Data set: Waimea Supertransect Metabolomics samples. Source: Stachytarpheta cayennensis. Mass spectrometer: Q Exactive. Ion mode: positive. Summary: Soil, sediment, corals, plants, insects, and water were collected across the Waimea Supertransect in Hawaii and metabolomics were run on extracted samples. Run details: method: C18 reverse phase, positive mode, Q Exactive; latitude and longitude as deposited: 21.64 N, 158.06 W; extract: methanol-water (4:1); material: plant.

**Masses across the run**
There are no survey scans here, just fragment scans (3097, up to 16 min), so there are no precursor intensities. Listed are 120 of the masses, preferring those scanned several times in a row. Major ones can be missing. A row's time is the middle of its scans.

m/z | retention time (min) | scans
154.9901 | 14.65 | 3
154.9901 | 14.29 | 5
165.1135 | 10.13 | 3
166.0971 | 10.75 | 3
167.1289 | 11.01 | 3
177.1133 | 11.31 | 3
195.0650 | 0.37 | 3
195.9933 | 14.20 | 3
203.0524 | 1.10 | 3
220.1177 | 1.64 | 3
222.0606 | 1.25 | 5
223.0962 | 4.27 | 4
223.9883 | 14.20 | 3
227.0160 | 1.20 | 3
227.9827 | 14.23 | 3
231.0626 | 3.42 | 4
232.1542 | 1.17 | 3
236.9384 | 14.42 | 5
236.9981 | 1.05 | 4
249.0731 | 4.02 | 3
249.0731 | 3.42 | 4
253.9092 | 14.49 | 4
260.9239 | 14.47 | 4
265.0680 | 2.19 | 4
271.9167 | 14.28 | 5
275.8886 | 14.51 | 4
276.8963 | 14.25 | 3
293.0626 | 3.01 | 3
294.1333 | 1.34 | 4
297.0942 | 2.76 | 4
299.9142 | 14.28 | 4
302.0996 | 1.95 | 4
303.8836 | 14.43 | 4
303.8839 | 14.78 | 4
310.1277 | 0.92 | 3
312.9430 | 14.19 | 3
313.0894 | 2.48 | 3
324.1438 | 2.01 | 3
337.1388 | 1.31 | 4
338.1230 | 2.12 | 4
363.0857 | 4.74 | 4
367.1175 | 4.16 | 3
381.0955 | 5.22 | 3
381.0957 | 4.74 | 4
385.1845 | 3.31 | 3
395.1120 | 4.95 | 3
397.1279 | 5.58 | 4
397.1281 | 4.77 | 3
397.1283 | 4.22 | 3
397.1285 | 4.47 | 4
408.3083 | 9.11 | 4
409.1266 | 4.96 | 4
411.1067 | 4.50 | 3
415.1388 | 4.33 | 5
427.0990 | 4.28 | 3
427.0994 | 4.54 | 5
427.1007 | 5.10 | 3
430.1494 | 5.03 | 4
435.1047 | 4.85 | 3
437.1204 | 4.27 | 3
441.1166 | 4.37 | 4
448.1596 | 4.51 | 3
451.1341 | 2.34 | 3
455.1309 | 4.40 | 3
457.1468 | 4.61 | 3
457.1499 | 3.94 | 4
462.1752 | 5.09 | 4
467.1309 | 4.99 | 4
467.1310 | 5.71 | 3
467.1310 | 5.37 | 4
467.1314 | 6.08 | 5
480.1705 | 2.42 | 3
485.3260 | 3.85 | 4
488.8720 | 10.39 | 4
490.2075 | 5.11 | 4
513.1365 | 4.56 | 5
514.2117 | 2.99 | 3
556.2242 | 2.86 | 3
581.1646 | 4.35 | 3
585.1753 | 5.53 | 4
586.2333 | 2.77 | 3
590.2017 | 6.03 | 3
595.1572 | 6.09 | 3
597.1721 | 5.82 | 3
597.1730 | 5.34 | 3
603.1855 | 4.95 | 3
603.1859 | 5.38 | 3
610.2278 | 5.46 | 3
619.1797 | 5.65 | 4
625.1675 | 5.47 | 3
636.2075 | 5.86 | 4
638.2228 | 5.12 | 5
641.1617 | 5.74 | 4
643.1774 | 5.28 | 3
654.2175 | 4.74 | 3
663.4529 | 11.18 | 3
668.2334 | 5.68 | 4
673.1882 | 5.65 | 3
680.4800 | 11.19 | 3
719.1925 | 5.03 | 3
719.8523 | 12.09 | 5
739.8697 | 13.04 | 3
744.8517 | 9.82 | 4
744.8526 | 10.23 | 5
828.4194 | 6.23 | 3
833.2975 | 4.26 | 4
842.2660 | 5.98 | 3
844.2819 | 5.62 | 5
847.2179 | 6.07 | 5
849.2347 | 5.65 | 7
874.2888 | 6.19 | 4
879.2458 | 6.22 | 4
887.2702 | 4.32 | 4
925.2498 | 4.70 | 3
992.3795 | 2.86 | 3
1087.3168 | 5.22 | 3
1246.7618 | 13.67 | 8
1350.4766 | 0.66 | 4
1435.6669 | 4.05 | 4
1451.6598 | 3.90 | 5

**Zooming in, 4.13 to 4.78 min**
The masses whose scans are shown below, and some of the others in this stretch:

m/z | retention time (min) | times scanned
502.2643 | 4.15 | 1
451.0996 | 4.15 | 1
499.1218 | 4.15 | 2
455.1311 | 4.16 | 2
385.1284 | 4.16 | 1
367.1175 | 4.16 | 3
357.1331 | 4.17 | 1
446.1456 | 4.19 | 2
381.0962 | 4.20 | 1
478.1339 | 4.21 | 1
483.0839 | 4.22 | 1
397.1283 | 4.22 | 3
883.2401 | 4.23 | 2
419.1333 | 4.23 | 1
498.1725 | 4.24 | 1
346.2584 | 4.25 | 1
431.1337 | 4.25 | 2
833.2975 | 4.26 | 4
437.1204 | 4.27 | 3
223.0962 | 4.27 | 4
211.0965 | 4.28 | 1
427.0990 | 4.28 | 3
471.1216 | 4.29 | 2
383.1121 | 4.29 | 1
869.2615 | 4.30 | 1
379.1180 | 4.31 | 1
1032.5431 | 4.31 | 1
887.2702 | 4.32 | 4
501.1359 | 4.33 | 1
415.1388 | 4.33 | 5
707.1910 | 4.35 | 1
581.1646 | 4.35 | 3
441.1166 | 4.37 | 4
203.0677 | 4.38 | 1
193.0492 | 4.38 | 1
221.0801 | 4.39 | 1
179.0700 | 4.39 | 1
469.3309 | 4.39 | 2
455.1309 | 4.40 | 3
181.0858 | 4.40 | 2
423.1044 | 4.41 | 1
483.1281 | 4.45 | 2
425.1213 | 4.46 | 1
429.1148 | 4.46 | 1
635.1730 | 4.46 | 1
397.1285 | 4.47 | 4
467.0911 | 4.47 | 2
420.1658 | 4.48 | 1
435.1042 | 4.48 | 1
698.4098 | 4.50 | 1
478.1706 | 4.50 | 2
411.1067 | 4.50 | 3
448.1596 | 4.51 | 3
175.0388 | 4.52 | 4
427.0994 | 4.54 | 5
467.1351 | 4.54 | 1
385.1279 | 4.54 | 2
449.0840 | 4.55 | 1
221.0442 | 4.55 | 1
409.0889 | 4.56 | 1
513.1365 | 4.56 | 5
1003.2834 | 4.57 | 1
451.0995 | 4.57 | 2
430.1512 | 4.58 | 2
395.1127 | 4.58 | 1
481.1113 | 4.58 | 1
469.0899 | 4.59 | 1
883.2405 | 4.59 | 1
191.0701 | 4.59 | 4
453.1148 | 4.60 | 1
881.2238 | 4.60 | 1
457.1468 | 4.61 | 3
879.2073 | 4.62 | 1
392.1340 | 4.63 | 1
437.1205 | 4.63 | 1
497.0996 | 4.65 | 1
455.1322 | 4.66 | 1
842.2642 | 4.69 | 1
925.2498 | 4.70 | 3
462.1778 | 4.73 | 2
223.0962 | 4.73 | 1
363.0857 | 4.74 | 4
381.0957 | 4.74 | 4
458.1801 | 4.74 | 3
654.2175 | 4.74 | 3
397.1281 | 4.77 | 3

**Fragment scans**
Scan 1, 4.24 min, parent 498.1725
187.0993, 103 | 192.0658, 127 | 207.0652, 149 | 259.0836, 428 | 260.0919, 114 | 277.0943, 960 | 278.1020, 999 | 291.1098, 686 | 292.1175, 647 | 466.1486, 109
Precursor loses CH4O to 466.1486.

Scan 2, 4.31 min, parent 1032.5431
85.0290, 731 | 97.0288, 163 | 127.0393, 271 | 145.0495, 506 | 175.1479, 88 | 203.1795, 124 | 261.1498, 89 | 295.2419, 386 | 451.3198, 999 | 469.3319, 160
Small ions: 127.0393 C6H7O3+, 97.0288 C5H5O2+, 85.0290 C4H5O2+.

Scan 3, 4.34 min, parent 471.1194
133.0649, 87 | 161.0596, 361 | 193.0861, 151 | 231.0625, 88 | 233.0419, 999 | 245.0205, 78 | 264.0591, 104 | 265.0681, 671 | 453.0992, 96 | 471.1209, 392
Likely formula C27H22N2O2S2 ([M+H]+, ion C27H23N2O2S2+). (p = 0.74).
Candidates for C27H22N2O2S2 [M+H]+, with the chance of each:
COc1ccc(-c2csc(NC(=O)c3sc4ccccc4c3Cc3ccc(C)cc3)n2)cc1: 0.39
none of these: 0.61
Assigned peaks:
471.1209 C27H23N2O2S2+ precursor
265.0681 C17H13OS+
245.0205 C12H9N2S2+
161.0596 C10H9O2+
133.0649 C9H9O+

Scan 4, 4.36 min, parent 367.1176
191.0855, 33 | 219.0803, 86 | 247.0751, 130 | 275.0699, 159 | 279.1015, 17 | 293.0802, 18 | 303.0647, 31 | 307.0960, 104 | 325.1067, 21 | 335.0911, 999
Likely formula C21H18O6 ([M+H]+, ion C21H19O6+). (p = 0.89).
Candidates for C21H18O6 [M+H]+, with the chance of each:
COC(=O)C(=C1OCOC1=C(C(=O)OC)c1ccccc1)c1ccccc1: 0.07
COC(=O)C(=Cc1ccccc1)Oc1ccc2oc(C)c(C(=O)OC)c2c1 (in silico): 0.04
none of these: 0.89
Assigned peaks:
335.0911 C20H15O5+ (CH4O lost)
307.0960 C19H15O4+ (C2H4O2 lost)
275.0699 C18H11O3+ (C3H8O3 lost)
247.0751 C17H11O2+ (C4H8O4 lost)
219.0803 C16H11O+ (C5H8O5 lost)

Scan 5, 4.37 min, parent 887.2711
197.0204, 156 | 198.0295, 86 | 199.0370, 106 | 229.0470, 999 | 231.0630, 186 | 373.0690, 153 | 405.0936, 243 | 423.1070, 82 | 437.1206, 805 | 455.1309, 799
Ion formula probably C44H48NaO18+. (p = 0.70).
Assigned peaks:
455.1309 C22H24NaO9+
437.1206 C22H22NaO8+
373.0690 C20H14NaO6+
231.0630 C11H12NaO4+
229.0470 C11H10NaO4+
199.0370 C10H8NaO3+
197.0204 C10H6NaO3+

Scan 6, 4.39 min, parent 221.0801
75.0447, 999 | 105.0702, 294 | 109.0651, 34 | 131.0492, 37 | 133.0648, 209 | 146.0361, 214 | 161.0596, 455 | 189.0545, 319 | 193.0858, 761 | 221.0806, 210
Ion formula C12H13O4+; adduct and structure open. (p = 1.00).
Assigned peaks:
221.0806 C12H13O4+ precursor
193.0858 C11H13O3+ (CO lost)
189.0545 C11H9O3+ (CH4O lost)
161.0596 C10H9O2+ (C2H4O2 lost)
146.0361 C9H6O2+•
133.0648 C9H9O+ (C3H4O3 lost)
105.0702 C8H9+ (C4H4O4 lost)
75.0447 C3H7O2+ (C9H6O2 lost)

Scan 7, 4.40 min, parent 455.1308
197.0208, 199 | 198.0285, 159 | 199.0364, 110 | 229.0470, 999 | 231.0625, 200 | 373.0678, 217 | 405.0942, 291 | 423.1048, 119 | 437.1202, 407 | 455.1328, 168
Ion formula probably C22H24NaO9+. (p = 0.66).
Assigned peaks:
455.1328 C22H24NaO9+ precursor
437.1202 C22H22NaO8+ (H2O lost)
423.1048 C21H20NaO8+ (CH4O lost)
231.0625 C11H12NaO4+
229.0470 C11H10NaO4+
199.0364 C10H8NaO3+
198.0285 C10H7NaO3+•
197.0208 C10H6NaO3+

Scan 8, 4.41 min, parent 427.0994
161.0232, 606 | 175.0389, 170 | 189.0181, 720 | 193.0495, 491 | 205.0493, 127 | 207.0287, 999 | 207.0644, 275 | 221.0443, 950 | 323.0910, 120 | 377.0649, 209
Formula candidates: C20H20NaO9+ 0.68. The first would be C20H20O9 as [M+Na]+. If C20H20NaO9+: assigned ions: 323.0910 C19H15O5+, 221.0443 C11H9O5+, 207.0287 C10H7O5+, 205.0493 C11H9O4+, 193.0495 C10H9O4+, 175.0389 C10H7O3+, 161.0232 C9H5O3+.

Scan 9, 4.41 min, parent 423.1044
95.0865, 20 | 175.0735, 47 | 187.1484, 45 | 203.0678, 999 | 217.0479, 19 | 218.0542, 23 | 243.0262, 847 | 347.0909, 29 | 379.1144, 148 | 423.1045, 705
Likely formula C21H20O8 ([M+Na]+, ion C21H20NaO8+). (p = 0.94).
Assigned peaks:
423.1045 C21H20NaO8+ precursor
379.1144 C20H20NaO6+ (CO2 lost)
243.0262 C11H8NaO5+ (C10H12O3 lost)
203.0678 C10H12NaO3+
175.0735 C9H12NaO2+

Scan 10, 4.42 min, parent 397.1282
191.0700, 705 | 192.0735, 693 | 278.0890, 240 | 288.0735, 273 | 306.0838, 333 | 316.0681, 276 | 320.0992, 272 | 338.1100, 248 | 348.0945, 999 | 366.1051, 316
Ion formula C22H21O7+; adduct and structure open. This scan alone may not settle the call. Some main peaks are unassigned, so the spectrum may be mixed.

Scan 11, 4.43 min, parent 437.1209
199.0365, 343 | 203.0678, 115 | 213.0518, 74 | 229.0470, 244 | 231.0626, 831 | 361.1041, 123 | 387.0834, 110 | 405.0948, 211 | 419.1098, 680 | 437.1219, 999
Likely formula C22H22O8 ([M+Na]+, ion C22H22NaO8+). (p = 0.77).
Assigned peaks:
437.1219 C22H22NaO8+ precursor
419.1098 C22H20NaO7+ (H2O lost)
405.0948 C21H18NaO7+ (CH4O lost)
361.1041 C20H18NaO5+ (C2H4O3 lost)
231.0626 C11H12NaO4+
229.0470 C11H10NaO4+
213.0518 C11H10NaO3+
203.0678 C10H12NaO3+
199.0365 C10H8NaO3+

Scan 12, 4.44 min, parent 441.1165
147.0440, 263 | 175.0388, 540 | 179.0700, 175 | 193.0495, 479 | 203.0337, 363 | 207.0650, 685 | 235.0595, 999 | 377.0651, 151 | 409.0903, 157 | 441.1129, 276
Ion formula probably C21H22NaO9+. Another ion of the same compound would help confirm this. (p = 0.70).
Assigned peaks:
441.1129 C21H22NaO9+ precursor
409.0903 C20H18NaO8+ (CH4O lost)
207.0650 C11H11O4+
203.0337 C11H7O4+
193.0495 C10H9O4+
179.0700 C10H11O3+
175.0388 C10H7O3+
147.0440 C9H7O2+

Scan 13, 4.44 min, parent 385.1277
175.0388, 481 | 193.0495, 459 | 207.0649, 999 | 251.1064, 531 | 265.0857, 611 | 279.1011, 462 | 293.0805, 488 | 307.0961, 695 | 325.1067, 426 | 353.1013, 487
Ion formula C21H21O7+; adduct and structure open. (p = 1.00).
Assigned peaks:
353.1013 C20H17O6+ (CH4O lost)
325.1067 C19H17O5+ (C2H4O2 lost)
307.0961 C19H15O4+ (C2H6O3 lost)
293.0805 C18H13O4+ (C3H8O3 lost)
279.1011 C18H15O3+ (C3H6O4 lost)
265.0857 C17H13O3+ (C4H8O4 lost)
251.1064 C17H15O2+ (C4H6O5 lost)
207.0649 C11H11O4+ (C10H10O3 lost)
193.0495 C10H9O4+ (C11H12O3 lost)
175.0388 C10H7O3+

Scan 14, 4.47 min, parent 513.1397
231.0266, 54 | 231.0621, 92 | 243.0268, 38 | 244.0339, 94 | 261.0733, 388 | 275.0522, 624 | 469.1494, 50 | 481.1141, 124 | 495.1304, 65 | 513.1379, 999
Precursor loses H2O to 495.1304, CH4O to 481.1141.

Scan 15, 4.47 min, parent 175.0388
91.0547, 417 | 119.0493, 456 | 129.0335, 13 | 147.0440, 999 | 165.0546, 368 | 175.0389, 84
Ion formula C10H7O3+; adduct and structure open. (p = 1.00).
Assigned peaks:
175.0389 C10H7O3+ precursor
147.0440 C9H7O2+ (CO lost)
119.0493 C8H7O+ (C2O2 lost)
91.0547 C7H7+ (C3O3 lost)

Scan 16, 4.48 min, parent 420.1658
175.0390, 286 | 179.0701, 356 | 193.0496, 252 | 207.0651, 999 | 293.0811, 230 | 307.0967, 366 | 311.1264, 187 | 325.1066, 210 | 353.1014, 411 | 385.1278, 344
Likely formula C21H22O8 ([M+NH4]+, ion C21H26NO8+). (p = 0.99).
Assigned peaks:
385.1278 C21H21O7+ (H2O + NH3 lost)
353.1014 C20H17O6+
325.1066 C19H17O5+
307.0967 C19H15O4+
293.0811 C18H13O4+
207.0651 C11H11O4+
193.0496 C10H9O4+
179.0701 C10H11O3+
175.0390 C10H7O3+

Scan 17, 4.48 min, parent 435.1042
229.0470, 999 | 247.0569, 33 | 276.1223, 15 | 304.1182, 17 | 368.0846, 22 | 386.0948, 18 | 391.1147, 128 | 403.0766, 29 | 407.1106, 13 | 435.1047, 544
Ion formula C22H20NaO8+; adduct and structure open. (p = 0.94).
Assigned peaks:
435.1047 C22H20NaO8+ precursor
391.1147 C21H20NaO6+ (CO2 lost)
229.0470 C11H10NaO4+

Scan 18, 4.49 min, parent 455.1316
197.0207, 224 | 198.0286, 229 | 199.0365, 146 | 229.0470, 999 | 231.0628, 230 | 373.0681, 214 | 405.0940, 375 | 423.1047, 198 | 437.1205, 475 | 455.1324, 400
Ion formula probably C22H24NaO9+. (p = 0.66).
Assigned peaks:
455.1324 C22H24NaO9+ precursor
437.1205 C22H22NaO8+ (H2O lost)
423.1047 C21H20NaO8+ (CH4O lost)
231.0628 C11H12NaO4+
229.0470 C11H10NaO4+
199.0365 C10H8NaO3+
198.0286 C10H7NaO3+•
197.0207 C10H6NaO3+

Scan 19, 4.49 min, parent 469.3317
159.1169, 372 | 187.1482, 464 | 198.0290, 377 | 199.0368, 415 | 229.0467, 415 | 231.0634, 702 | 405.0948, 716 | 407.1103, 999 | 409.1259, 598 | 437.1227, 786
Ion formula probably C30H45O4+.

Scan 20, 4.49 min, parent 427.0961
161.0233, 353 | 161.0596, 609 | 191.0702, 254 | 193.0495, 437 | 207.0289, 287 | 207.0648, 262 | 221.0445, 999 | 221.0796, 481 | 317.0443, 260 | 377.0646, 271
Likely calcium adduct ion: CaC14H27O10S+. (p = 0.64)

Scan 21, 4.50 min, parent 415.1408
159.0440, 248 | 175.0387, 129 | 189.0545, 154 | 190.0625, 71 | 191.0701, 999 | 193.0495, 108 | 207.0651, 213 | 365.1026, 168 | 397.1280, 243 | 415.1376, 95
Elutes with scan 11, and the two masses fit one molecule, C22H22O8, as [M+Na]+ there and [M+H]+ here. That would make the ion C22H23O8+.
Assigned peaks:
415.1376 C22H23O8+ precursor
397.1280 C22H21O7+ (H2O lost)
365.1026 C21H17O6+
207.0651 C11H11O4+
193.0495 C10H9O4+
191.0701 C11H11O3+
189.0545 C11H9O3+
175.0387 C10H7O3+
159.0440 C10H7O2+

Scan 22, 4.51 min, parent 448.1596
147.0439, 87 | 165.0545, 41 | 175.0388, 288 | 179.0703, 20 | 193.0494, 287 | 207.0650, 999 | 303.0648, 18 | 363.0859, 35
Ion formula probably C22H26NO9+. (p = 0.73).
Assigned peaks:
207.0650 C11H11O4+
193.0494 C10H9O4+
175.0388 C10H7O3+
165.0545 C9H9O3+
147.0439 C9H7O2+

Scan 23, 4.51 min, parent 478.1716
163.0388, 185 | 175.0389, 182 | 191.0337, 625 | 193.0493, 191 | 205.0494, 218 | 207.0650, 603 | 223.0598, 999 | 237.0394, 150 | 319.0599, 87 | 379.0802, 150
Likely formula C23H24O10 ([M+NH4]+, ion C23H28NO10+). (p = 0.98).
Assigned peaks:
237.0394 C11H9O6+
223.0598 C11H11O5+
207.0650 C11H11O4+
205.0494 C11H9O4+
193.0493 C10H9O4+
191.0337 C10H7O4+
175.0389 C10H7O3+
163.0388 C9H7O3+

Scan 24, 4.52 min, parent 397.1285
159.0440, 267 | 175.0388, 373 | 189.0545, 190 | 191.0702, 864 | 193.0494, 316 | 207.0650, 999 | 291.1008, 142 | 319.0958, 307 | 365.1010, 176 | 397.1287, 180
Ion formula C22H21O7+; adduct and structure open. (p = 0.97).
Assigned peaks:
397.1287 C22H21O7+ precursor
319.0958 C20H15O4+ (C2H6O3 lost)
207.0650 C11H11O4+ (C11H10O3 lost)
193.0494 C10H9O4+
191.0702 C11H11O3+
189.0545 C11H9O3+
175.0388 C10H7O3+
159.0440 C10H7O2+

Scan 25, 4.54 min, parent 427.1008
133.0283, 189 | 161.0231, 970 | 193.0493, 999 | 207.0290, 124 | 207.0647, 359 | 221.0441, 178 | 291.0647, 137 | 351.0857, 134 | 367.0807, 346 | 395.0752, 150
Ion formula probably C22H19O9+. This scan alone may not settle the call. (p = 0.54).
Assigned peaks:
367.0807 C20H15O7+ (C2H4O2 lost)
351.0857 C20H15O6+ (C2H4O3 lost)
291.0647 C18H11O4+ (C4H8O5 lost)
221.0441 C11H9O5+
207.0647 C11H11O4+
207.0290 C10H7O5+
193.0493 C10H9O4+
161.0231 C9H5O3+
133.0283 C8H5O2+

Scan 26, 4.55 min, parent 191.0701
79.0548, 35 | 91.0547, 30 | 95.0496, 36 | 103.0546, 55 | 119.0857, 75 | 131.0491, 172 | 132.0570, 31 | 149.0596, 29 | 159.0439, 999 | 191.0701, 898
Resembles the [M+H-H2O]+ spectrum of Sinapyl alcohol (COc1cc(C=CCO)cc(OC)c1O, m/z 193.0859); the precursor differs by -H2. Ion formula C11H11O3+. Treat the relationship as a lead only.
Assigned peaks:
191.0701 C11H11O3+ precursor
159.0439 C10H7O2+ (CH4O lost)
149.0596 C9H9O2+ (C2H2O lost)
131.0491 C9H7O+ (C2H4O2 lost)
119.0857 C9H11+ (C2O3 lost)
103.0546 C8H7+ (C3H4O3 lost)
95.0496 C6H7O+ (C5H4O2 lost)
91.0547 C7H7+ (C4H4O3 lost)
79.0548 C6H7+ (C5H4O3 lost)

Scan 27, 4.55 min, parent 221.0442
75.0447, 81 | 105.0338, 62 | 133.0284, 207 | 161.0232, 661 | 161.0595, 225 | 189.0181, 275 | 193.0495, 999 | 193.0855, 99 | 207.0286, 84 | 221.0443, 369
Ion formula C11H9O5+; adduct and structure open. (p = 1.00).
Assigned peaks:
221.0443 C11H9O5+ precursor
207.0286 C10H7O5+ (CH2 lost)
193.0495 C10H9O4+ (CO lost)
161.0232 C9H5O3+ (C2H4O2 lost)
133.0284 C8H5O2+ (C3H4O3 lost)
105.0338 C7H5O+ (C4H4O4 lost)

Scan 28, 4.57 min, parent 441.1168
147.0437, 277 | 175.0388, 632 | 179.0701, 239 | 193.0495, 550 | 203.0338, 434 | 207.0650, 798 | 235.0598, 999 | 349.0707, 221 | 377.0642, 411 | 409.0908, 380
Ion formula probably C23H21O9+. This spectrum alone may not be enough to confirm it. (p = 0.66).
Assigned peaks:
349.0707 C20H13O6+ (C3H8O3 lost)
235.0598 C12H11O5+
207.0650 C11H11O4+
203.0338 C11H7O4+
193.0495 C10H9O4+
179.0701 C10H11O3+
175.0388 C10H7O3+
147.0437 C9H7O2+

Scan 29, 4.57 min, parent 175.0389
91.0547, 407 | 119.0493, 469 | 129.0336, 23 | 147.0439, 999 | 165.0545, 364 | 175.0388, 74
Ion formula C10H7O3+; adduct and structure open. (p = 1.00).
Assigned peaks:
175.0388 C10H7O3+ precursor
147.0439 C9H7O2+ (CO lost)
119.0493 C8H7O+ (C2O2 lost)
91.0547 C7H7+ (C3O3 lost)

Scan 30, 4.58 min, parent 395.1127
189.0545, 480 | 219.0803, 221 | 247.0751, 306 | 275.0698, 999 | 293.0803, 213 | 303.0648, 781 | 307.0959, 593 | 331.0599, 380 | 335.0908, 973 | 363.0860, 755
Ion formula C22H19O7+; adduct and structure open. (p = 0.94).
Assigned peaks:
363.0860 C21H15O6+ (CH4O lost)
335.0908 C20H15O5+ (C2H4O2 lost)
331.0599 C20H11O5+
307.0959 C19H15O4+ (C3H4O3 lost)
303.0648 C19H11O4+ (C3H8O3 lost)
293.0803 C18H13O4+ (C4H6O3 lost)
275.0698 C18H11O3+ (C4H8O4 lost)
247.0751 C17H11O2+ (C5H8O5 lost)
219.0803 C16H11O+ (C6H8O6 lost)
189.0545 C11H9O3+

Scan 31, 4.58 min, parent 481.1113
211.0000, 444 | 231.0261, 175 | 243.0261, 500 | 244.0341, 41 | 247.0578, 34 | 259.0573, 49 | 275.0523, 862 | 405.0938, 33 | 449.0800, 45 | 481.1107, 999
Formula candidates: C23H22NaO10+ 0.16.

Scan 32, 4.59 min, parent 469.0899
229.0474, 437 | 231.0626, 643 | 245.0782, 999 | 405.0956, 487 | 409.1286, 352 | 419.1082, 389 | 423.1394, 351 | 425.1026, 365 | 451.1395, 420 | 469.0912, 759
Ion formula probably C22H22KO9+. Another ion of the same compound would help confirm this.

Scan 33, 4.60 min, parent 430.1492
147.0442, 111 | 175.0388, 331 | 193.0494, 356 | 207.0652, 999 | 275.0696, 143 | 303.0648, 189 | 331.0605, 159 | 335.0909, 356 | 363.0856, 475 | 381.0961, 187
Ion formula C22H24NO8+; adduct and structure open. (p = 0.95).
Assigned peaks:
381.0961 C21H17O7+
363.0856 C21H15O6+
335.0909 C20H15O5+
331.0605 C20H11O5+
303.0648 C19H11O4+
207.0652 C11H11O4+
193.0494 C10H9O4+
175.0388 C10H7O3+
147.0442 C9H7O2+

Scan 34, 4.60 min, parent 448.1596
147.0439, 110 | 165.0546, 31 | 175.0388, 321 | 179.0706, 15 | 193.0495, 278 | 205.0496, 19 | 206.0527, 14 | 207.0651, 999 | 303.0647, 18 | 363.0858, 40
Ion formula probably C22H26NO9+. (p = 0.73).
Assigned peaks:
363.0858 C21H15O6+
207.0651 C11H11O4+
193.0495 C10H9O4+
175.0388 C10H7O3+
147.0439 C9H7O2+

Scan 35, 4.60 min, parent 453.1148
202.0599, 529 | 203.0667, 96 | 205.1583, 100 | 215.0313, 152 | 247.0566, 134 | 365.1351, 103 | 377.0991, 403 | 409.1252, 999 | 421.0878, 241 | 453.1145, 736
Likely formula C22H22O9 ([M+Na]+, ion C22H22NaO9+). (p = 0.96).
Assigned peaks:
453.1145 C22H22NaO9+ precursor
409.1252 C21H22NaO7+ (CO2 lost)
377.0991 C20H18NaO6+ (C2H4O3 lost)
215.0313 C10H8NaO4+
202.0599 C10H11NaO3+•

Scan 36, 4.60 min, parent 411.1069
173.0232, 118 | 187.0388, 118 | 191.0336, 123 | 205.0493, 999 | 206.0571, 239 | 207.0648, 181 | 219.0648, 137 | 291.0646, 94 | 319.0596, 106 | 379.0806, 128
Ion formula probably C22H19O8+. (p = 0.52).
Assigned peaks:
379.0806 C21H15O7+ (CH4O lost)
319.0596 C19H11O5+ (C3H8O3 lost)
291.0646 C18H11O4+ (C4H8O4 lost)
219.0648 C12H11O4+ (C10H8O4 lost)
207.0648 C11H11O4+
206.0571 C11H10O4+•
205.0493 C11H9O4+
191.0336 C10H7O4+
187.0388 C11H7O3+

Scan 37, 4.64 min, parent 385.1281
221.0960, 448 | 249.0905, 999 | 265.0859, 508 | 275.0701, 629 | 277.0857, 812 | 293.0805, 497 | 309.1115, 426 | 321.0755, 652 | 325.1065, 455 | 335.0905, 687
Appears at about the same time as scan 16, and the two masses fit one molecule, C21H22O8, as [M+NH4]+ there and [M+H-H2O]+ here. So this ion is probably C21H21O7+.
Assigned peaks:
325.1065 C19H17O5+ (C2H4O2 lost)
321.0755 C19H13O5+
309.1115 C19H17O4+ (C2H4O3 lost)
293.0805 C18H13O4+ (C3H8O3 lost)
277.0857 C18H13O3+ (C3H8O4 lost)
275.0701 C18H11O3+
265.0859 C17H13O3+ (C4H8O4 lost)
249.0905 C17H13O2+ (C4H8O5 lost)
221.0960 C16H13O+ (C5H8O6 lost)

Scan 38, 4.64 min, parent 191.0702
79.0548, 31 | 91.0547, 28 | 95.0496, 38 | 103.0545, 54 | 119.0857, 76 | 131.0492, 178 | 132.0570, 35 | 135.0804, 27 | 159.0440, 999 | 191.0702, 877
Level 3: related to the [M+H-H2O]+ ion of Sinapyl alcohol, COc1cc(C=CCO)cc(OC)c1O, with -H2 (-2.0157 Da). That gives C11H11O3+. The scaffold is a hypothesis.
Assigned peaks:
191.0702 C11H11O3+ precursor
159.0440 C10H7O2+ (CH4O lost)
135.0804 C9H11O+ (C2O2 lost)
131.0492 C9H7O+ (C2H4O2 lost)
119.0857 C9H11+ (C2O3 lost)
103.0545 C8H7+ (C3H4O3 lost)
95.0496 C6H7O+ (C5H4O2 lost)
91.0547 C7H7+ (C4H4O3 lost)
79.0548 C6H7+ (C5H4O3 lost)

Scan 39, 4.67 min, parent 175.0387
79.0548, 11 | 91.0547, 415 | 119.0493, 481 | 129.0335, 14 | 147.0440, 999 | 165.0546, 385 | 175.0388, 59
Ion formula C10H7O3+; adduct and structure open. (p = 1.00).
Assigned peaks:
175.0388 C10H7O3+ precursor
147.0440 C9H7O2+ (CO lost)
119.0493 C8H7O+ (C2O2 lost)
91.0547 C7H7+ (C3O3 lost)

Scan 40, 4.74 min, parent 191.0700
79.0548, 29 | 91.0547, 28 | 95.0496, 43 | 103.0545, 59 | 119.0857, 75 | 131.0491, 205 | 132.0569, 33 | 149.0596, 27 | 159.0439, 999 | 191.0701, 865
Ion formula C11H11O3+; adduct and structure open. (p = 1.00).
Assigned peaks:
191.0701 C11H11O3+ precursor
159.0439 C10H7O2+ (CH4O lost)
131.0491 C9H7O+ (C2H4O2 lost)
119.0857 C9H11+ (C2O3 lost)
103.0545 C8H7+ (C3H4O3 lost)
95.0496 C6H7O+ (C5H4O2 lost)

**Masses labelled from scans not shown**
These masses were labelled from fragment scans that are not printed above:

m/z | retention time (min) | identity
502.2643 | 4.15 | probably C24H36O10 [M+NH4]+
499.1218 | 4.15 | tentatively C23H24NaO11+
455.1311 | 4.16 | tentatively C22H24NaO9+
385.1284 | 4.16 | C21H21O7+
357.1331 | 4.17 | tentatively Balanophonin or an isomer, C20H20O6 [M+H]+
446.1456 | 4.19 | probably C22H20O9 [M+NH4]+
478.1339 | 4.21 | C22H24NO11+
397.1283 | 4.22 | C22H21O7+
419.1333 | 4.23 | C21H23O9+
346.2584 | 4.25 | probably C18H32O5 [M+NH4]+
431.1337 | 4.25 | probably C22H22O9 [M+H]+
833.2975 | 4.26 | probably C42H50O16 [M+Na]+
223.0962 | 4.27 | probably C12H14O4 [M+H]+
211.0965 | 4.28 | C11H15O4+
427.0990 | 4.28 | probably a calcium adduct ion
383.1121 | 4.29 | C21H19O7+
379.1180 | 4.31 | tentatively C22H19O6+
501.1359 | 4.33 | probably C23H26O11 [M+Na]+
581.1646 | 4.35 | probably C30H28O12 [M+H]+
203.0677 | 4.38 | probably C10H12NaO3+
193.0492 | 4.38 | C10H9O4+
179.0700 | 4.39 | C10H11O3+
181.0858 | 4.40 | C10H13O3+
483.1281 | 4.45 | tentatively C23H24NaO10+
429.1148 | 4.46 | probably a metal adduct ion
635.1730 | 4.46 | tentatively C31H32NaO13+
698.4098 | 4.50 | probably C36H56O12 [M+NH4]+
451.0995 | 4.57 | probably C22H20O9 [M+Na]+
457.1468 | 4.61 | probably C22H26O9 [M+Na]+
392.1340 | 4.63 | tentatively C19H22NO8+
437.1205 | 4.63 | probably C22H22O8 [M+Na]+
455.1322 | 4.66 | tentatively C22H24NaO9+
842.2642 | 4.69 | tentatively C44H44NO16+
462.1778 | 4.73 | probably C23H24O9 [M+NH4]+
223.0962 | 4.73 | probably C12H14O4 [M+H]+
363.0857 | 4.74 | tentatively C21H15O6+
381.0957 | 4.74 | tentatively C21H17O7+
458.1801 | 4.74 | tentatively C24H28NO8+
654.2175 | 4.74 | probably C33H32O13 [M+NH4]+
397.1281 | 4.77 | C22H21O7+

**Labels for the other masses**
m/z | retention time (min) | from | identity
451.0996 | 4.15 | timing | probably [M+Na]+ of the molecule that gives 446.1456 (C22H20O9)
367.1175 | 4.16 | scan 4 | probably C21H18O6 [M+H]+
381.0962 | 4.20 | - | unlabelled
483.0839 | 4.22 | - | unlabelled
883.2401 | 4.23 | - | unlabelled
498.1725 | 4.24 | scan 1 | unlabelled
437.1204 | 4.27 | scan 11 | probably C22H22O8 [M+Na]+
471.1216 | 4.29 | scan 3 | probably C27H22N2O2S2 [M+H]+
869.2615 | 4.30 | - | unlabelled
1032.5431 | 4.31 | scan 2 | unlabelled
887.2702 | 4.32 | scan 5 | tentatively C44H48NaO18+
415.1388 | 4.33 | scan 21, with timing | probably [M+H]+ of the molecule that gives 437.1204 (C22H22O8)
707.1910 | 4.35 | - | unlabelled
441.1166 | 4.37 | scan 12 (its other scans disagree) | tentatively C21H22NaO9+
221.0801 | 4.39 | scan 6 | C12H13O4+
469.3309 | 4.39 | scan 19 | tentatively C30H45O4+
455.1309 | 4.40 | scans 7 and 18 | tentatively C22H24NaO9+
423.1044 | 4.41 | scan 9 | probably C21H20O8 [M+Na]+
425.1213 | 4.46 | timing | probably [M+Na]+ of the molecule that gives 420.1658 (C21H22O8)
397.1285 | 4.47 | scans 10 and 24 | probably C22H21O7+ (the spectrum may be mixed)
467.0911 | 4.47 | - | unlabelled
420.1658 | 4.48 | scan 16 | probably C21H22O8 [M+NH4]+
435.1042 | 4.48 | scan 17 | C22H20NaO8+
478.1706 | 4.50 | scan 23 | probably C23H24O10 [M+NH4]+
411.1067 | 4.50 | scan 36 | tentatively C22H19O8+
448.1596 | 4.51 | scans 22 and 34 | tentatively C22H26NO9+
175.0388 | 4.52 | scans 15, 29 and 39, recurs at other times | C10H7O3+ (perhaps background, or a peak's tail)
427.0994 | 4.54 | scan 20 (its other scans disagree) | probably a calcium adduct ion
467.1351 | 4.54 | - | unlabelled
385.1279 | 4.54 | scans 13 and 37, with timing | probably [M+H-H2O]+ of the molecule that gives 420.1658 (C21H22O8)
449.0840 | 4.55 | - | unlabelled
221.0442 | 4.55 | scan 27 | C11H9O5+
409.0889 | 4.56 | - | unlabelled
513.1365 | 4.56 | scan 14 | unlabelled
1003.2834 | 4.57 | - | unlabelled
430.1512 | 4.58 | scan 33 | C22H24NO8+
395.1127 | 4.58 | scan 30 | C22H19O7+
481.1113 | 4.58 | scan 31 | unlabelled
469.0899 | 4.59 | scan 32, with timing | probably [M+K]+ of the molecule that gives 453.1148 (C22H22O9)
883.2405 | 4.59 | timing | probably [2M+Na]+ of the molecule that gives 453.1148 (C22H22O9)
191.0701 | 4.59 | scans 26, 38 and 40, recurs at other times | C11H11O3+ (perhaps background, or a peak's tail)
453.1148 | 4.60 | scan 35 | probably C22H22O9 [M+Na]+
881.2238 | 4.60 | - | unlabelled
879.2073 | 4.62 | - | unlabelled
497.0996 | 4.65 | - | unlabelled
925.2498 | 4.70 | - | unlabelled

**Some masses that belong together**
- At 4.19 min, 2 masses probably come from one molecule, C22H20O9: 446.1456 [M+NH4]+ and 451.0996 [M+Na]+.
- At 4.27 min, 2 masses probably come from one molecule, C22H22O8: 437.1204 [M+Na]+ and 415.1388 [M+H]+.
- At 4.48 min, 3 masses probably come from one molecule, C21H22O8: 420.1658 [M+NH4]+, 425.1213 [M+Na]+ and 385.1279 [M+H-H2O]+.
- At 4.60 min, 3 masses probably come from one molecule, C22H22O9: 453.1148 [M+Na]+, 469.0899 [M+K]+ and 883.2405 [2M+Na]+.